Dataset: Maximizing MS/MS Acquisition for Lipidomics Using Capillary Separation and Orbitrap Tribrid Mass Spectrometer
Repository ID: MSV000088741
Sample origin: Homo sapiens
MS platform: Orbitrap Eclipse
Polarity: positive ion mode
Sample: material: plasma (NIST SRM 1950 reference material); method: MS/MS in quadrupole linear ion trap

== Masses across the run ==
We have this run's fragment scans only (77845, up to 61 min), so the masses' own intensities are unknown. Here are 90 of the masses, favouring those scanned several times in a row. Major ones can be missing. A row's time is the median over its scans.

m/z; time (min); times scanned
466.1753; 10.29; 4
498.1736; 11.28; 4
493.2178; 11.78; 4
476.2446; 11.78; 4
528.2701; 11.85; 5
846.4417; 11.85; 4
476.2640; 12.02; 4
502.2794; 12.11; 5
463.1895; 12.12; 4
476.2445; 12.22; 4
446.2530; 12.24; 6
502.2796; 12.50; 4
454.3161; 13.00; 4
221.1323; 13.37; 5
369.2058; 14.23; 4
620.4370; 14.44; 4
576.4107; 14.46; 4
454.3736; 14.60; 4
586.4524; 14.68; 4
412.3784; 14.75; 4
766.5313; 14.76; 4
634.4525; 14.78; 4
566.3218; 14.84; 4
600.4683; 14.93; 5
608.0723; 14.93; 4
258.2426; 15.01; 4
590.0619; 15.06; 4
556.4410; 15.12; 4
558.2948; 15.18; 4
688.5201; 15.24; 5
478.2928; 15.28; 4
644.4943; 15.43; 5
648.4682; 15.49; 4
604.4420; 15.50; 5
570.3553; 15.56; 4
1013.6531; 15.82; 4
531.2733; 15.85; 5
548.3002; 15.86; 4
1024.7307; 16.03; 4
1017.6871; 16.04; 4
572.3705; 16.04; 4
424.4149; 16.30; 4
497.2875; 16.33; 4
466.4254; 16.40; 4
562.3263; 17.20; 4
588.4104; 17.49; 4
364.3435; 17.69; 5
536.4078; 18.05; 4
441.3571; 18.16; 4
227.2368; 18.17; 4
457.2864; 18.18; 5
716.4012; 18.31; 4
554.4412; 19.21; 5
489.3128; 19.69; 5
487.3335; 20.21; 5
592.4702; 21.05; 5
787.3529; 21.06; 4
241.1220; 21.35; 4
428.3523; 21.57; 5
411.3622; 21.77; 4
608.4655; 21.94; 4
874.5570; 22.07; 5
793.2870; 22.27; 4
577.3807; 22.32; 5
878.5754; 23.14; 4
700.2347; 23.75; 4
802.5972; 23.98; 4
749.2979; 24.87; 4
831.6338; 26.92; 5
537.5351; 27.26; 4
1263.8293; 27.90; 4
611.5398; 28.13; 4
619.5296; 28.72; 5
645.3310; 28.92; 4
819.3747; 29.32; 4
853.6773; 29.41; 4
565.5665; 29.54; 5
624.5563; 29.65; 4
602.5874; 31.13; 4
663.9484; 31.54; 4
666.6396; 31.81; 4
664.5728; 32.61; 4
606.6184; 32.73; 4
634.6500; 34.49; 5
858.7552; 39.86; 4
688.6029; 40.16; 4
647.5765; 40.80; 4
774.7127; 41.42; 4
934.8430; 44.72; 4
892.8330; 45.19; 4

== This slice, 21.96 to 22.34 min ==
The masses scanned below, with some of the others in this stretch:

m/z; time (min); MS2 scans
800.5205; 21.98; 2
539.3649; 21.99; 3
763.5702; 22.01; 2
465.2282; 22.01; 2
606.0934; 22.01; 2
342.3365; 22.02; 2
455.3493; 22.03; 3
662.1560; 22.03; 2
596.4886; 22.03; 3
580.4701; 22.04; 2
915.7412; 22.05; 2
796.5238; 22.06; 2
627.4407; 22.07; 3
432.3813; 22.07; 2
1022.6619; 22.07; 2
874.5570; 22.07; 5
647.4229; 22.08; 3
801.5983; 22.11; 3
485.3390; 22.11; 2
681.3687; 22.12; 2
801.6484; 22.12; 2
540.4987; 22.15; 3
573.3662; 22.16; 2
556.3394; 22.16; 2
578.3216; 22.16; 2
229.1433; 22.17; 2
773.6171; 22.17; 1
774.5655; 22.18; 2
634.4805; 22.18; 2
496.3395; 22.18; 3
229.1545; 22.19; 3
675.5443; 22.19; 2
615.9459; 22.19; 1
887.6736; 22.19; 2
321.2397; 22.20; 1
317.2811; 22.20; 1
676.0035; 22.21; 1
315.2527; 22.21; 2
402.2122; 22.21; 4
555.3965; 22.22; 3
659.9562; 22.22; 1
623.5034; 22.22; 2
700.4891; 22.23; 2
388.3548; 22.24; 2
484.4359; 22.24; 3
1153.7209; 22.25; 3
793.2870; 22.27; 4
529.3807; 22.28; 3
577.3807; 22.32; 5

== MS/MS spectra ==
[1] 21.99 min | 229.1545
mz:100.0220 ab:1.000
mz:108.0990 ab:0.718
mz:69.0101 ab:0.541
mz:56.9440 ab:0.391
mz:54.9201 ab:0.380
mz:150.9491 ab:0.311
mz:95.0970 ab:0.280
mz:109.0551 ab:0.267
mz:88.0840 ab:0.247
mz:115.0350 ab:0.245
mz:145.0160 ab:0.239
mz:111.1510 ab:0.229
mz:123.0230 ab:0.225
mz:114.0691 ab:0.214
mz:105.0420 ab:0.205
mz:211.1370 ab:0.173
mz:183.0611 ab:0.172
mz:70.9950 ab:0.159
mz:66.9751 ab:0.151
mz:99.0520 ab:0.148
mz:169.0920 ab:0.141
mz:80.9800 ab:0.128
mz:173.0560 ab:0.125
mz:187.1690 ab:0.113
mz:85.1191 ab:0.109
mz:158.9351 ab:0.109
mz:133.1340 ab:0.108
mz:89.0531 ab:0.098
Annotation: Tentative composition C11H21N2O3+. A better scan would help confirm this.

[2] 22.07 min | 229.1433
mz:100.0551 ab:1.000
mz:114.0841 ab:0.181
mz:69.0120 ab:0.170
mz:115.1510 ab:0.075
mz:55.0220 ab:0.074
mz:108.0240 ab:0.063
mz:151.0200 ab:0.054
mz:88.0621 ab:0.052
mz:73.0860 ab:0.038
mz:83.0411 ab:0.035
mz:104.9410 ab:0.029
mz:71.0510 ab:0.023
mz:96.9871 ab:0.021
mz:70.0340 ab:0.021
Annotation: Tentative composition C12H21O4+. Another ion of the same compound would help confirm this. Some main peaks are unassigned, so the spectrum may be mixed.

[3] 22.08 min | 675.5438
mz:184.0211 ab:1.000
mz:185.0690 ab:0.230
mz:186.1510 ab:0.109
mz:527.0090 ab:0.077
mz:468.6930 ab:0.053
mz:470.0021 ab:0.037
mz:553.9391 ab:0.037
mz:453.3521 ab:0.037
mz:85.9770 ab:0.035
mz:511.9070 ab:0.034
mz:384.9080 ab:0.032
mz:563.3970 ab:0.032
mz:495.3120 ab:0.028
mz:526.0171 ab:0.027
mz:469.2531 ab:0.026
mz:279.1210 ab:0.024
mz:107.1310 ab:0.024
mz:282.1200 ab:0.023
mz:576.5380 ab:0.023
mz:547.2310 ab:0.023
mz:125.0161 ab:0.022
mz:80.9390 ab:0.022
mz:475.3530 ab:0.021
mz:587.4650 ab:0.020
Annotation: Ion formula C37H76N2O6P+; adduct and structure open. A better scan would help confirm this. Some main peaks are unassigned, so the spectrum may be mixed.

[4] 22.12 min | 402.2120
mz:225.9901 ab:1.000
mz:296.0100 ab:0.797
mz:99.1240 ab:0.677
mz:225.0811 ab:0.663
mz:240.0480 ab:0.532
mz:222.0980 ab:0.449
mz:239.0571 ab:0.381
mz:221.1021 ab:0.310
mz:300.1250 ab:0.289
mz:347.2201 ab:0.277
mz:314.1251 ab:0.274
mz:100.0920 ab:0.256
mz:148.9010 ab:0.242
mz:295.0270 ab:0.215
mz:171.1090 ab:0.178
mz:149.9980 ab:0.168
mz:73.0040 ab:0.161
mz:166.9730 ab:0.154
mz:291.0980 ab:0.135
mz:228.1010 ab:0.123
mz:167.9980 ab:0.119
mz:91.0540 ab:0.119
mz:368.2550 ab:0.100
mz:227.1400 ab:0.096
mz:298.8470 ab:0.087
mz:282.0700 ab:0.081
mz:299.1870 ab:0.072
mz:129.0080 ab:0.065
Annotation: Reads as siloxane background ion. A better scan would help confirm this. (p = 0.93)

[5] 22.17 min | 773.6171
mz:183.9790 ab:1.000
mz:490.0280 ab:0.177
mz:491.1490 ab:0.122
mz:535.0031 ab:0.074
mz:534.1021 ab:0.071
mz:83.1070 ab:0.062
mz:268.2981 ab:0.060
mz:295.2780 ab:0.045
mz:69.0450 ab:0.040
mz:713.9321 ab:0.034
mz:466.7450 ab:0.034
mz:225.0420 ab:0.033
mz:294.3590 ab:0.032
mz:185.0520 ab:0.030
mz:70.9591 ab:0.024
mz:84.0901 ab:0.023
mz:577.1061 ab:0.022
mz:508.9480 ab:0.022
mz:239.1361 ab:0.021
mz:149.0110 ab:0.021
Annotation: Tentatively the lipid SM 38:2;O3 (C43H85N2O7P, [M+H]+). A better scan would help confirm this. (p = 0.67).
Fragment ions:
  69.0450: C3H5N2+

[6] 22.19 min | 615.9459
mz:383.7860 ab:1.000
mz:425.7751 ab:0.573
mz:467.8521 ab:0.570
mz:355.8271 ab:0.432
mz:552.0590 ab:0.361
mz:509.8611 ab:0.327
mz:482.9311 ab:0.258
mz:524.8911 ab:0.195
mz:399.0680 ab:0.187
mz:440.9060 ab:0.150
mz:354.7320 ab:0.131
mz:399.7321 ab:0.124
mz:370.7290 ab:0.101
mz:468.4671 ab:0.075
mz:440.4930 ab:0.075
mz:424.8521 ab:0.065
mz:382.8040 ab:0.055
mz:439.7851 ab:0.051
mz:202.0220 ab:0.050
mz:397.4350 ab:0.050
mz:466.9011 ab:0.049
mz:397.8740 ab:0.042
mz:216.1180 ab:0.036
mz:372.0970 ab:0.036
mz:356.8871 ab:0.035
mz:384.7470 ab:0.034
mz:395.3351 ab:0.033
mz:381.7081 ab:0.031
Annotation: Reads as inorganic or metal-containing ion. (p = 0.65)

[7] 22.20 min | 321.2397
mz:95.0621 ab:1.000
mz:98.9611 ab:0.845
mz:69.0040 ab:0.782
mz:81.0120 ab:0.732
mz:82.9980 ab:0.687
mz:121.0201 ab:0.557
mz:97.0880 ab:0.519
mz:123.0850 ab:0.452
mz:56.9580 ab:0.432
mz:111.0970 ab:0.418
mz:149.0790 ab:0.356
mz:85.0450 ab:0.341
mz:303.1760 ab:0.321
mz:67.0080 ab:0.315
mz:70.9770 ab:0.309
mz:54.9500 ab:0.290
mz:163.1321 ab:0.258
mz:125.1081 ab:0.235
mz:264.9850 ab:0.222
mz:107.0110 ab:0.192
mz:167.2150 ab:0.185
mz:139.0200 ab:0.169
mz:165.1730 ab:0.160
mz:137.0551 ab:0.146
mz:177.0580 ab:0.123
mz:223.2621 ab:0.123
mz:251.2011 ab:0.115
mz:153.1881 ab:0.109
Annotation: Neutral losses: H3PO4 to 223.2621. No confident formula. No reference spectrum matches.

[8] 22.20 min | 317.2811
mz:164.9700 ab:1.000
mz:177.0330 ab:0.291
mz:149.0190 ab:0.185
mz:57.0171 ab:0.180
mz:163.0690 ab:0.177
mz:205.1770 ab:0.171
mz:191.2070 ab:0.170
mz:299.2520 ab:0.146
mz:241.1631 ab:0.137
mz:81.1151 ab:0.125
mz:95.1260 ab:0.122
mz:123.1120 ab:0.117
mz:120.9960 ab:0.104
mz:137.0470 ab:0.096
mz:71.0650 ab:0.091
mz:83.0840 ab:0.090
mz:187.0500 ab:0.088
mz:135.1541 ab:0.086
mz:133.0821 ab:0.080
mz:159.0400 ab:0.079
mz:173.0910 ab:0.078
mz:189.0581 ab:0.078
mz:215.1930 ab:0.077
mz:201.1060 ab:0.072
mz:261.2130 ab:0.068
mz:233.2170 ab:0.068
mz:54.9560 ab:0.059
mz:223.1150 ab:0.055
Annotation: Tentative composition C20H38NaO+. Another ion of the same compound would help confirm this. Some main peaks are unassigned, so the spectrum may be mixed.

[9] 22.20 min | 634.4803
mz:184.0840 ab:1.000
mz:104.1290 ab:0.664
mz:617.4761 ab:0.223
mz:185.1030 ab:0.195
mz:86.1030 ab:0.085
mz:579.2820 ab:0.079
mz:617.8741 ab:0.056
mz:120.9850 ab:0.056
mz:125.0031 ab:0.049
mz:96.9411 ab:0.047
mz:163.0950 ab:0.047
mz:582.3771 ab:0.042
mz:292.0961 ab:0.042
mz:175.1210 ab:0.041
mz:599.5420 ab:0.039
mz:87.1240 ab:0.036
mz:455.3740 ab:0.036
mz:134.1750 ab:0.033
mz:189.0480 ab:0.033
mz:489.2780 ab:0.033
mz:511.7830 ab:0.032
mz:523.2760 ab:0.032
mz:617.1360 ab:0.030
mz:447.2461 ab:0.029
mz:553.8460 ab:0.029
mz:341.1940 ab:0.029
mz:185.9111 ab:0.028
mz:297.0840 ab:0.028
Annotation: Tentative composition C34H69NO7P+. A better scan would help confirm this. Some main peaks are unassigned, so the spectrum may be mixed.

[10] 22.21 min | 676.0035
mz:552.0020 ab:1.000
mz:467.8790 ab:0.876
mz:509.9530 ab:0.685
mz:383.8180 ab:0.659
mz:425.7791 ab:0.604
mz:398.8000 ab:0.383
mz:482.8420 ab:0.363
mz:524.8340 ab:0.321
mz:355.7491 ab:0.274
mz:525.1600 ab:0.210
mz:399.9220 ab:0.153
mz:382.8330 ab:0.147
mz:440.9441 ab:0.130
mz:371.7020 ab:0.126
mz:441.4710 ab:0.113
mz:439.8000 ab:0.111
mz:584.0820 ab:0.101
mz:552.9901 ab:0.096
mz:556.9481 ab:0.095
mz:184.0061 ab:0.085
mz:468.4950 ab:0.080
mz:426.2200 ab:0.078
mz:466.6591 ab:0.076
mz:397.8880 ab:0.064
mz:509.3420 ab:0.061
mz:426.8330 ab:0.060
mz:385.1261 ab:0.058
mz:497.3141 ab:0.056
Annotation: Reads as inorganic or metal-containing ion. (p = 0.65)

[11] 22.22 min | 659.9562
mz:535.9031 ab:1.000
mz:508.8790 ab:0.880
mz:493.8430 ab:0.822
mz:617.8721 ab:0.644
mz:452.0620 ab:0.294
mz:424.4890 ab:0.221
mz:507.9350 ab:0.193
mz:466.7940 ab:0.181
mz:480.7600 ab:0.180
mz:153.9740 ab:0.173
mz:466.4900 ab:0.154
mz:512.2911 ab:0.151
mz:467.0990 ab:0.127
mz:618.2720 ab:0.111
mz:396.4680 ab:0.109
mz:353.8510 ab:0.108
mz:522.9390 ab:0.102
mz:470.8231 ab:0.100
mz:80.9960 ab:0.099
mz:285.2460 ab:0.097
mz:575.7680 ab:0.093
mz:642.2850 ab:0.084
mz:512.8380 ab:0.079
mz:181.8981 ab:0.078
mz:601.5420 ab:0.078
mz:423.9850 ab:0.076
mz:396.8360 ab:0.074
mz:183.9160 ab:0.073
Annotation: Reads as inorganic or metal-containing ion. (p = 0.65)

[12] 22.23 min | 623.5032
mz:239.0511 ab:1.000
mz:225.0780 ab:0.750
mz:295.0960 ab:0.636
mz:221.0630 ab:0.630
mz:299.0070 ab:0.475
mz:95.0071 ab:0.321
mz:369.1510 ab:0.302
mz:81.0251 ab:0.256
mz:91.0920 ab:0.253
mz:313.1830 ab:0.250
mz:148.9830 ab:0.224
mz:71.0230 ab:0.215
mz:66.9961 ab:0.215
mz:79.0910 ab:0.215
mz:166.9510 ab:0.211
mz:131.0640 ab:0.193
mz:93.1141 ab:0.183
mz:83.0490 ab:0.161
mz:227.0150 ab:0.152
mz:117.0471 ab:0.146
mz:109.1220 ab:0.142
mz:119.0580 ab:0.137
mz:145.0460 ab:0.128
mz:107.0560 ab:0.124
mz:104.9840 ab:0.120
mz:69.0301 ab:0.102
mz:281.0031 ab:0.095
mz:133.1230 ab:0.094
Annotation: Ion formula C41H67O4+; adduct and structure open. A better scan would help confirm this. Some main peaks are unassigned, so the spectrum may be mixed.

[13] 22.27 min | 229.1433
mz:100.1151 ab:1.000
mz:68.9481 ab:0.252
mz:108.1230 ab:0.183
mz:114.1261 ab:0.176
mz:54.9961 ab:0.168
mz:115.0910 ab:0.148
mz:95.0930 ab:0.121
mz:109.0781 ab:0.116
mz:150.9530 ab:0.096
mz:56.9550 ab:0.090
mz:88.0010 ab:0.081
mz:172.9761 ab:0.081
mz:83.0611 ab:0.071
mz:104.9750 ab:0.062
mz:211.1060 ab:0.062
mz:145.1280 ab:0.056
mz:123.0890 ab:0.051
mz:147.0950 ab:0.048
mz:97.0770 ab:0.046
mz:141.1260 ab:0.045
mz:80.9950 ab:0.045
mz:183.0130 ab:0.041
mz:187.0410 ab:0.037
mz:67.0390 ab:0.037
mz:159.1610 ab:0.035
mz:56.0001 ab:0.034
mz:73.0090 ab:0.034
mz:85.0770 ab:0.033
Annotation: Tentative composition C12H21O4+. Another ion of the same compound would help confirm this.

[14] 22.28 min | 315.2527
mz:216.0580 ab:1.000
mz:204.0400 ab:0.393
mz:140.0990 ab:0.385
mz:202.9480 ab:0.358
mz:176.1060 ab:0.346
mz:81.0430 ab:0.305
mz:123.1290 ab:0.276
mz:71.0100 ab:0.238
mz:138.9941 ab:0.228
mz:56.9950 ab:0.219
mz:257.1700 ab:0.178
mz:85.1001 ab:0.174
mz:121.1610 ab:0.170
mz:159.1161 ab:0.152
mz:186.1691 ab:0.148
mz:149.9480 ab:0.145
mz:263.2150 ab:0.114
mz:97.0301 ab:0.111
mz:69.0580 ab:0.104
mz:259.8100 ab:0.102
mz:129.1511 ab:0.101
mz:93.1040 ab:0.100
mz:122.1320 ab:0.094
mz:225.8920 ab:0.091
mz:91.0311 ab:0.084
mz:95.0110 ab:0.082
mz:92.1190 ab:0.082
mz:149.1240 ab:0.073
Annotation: Ion formula C18H35O4+; adduct and structure open. A better scan would help confirm this. Some main peaks are unassigned, so the spectrum may be mixed.

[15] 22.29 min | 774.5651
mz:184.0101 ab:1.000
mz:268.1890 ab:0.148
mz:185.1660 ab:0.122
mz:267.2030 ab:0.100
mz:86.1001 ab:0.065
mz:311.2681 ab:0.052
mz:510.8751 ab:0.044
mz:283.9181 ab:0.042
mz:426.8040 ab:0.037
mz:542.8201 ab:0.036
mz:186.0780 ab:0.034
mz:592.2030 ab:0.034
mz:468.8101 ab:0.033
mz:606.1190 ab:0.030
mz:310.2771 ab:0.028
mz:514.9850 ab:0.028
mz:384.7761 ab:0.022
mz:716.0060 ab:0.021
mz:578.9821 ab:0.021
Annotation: Tentative composition C42H81NO9P+. A better scan would help confirm this.

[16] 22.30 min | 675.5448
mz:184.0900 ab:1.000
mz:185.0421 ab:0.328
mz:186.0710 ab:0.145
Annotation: Ion formula C37H76N2O6P+; adduct and structure open. A better scan would help confirm this.

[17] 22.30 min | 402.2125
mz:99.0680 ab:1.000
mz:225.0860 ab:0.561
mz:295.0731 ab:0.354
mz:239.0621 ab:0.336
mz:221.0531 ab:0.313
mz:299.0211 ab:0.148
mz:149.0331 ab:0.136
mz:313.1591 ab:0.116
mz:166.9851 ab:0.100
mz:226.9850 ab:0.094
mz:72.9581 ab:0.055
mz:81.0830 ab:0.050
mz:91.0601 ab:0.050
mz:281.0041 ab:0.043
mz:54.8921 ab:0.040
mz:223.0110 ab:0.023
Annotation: Reads as siloxane background ion. A better scan would help confirm this. (p = 0.93)

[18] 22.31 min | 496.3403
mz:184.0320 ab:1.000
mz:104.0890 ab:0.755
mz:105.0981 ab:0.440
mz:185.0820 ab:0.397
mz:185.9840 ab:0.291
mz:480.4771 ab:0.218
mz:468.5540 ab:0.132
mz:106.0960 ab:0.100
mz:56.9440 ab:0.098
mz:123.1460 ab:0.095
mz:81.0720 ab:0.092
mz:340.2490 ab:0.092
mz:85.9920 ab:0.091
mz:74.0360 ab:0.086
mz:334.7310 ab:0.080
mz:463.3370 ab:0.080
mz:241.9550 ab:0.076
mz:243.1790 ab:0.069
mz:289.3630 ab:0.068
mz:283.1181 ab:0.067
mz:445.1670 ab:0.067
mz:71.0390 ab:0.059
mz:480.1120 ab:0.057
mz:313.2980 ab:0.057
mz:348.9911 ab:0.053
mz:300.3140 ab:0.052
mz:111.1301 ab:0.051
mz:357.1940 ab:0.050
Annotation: Ion formula C24H51NO7P+; adduct and structure open. A better scan would help confirm this. Some main peaks are unassigned, so the spectrum may be mixed.

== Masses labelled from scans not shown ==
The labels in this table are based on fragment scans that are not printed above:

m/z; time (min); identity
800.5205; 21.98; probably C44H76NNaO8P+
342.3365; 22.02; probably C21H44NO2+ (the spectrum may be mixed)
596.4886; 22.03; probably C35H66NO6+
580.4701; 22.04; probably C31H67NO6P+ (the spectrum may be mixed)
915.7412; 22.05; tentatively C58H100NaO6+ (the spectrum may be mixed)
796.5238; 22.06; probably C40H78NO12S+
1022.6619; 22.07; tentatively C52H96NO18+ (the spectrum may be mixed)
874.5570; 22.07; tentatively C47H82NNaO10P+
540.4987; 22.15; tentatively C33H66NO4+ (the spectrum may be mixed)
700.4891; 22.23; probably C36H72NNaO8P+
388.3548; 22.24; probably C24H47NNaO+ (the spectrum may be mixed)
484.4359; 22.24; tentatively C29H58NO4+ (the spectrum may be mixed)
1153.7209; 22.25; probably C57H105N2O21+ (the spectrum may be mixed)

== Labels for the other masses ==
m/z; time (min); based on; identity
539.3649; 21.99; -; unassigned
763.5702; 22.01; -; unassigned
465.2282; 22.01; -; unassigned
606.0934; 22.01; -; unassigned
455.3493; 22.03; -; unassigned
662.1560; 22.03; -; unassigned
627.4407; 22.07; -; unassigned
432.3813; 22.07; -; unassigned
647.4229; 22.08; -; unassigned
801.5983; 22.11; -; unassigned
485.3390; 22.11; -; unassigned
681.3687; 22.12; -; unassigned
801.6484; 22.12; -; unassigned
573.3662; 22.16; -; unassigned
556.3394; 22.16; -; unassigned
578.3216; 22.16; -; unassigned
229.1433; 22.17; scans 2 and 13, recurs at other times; tentatively C12H21O4+ (the spectrum may be mixed) (perhaps background, or a peak's tail)
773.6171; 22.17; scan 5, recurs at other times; tentatively SM 38:2;O3, C43H85N2O7P [M+H]+ (perhaps background, or a peak's tail)
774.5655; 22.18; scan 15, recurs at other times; tentatively C42H81NO9P+ (perhaps background, or a peak's tail)
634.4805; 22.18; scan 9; tentatively C34H69NO7P+ (the spectrum may be mixed)
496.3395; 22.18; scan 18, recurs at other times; probably C24H51NO7P+ (the spectrum may be mixed) (perhaps background, or a peak's tail)
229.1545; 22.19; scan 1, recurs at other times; tentatively C11H21N2O3+ (perhaps background, or a peak's tail)
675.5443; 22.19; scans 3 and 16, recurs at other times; probably C37H76N2O6P+ (the spectrum may be mixed) (perhaps background, or a peak's tail)
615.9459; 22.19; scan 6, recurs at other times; probably an inorganic or metal-containing ion (perhaps background, or a peak's tail)
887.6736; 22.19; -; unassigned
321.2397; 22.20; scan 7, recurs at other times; unassigned (perhaps background, or a peak's tail)
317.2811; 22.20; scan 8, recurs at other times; tentatively C20H38NaO+ (the spectrum may be mixed) (perhaps background, or a peak's tail)
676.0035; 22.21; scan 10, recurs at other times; probably an inorganic or metal-containing ion (perhaps background, or a peak's tail)
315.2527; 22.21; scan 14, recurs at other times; probably C18H35O4+ (the spectrum may be mixed) (perhaps background, or a peak's tail)
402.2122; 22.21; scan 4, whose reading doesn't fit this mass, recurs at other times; unassigned (perhaps background, or a peak's tail)
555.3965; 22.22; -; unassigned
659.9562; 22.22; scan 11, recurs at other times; probably an inorganic or metal-containing ion (perhaps background, or a peak's tail)
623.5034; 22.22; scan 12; probably C41H67O4+ (the spectrum may be mixed)
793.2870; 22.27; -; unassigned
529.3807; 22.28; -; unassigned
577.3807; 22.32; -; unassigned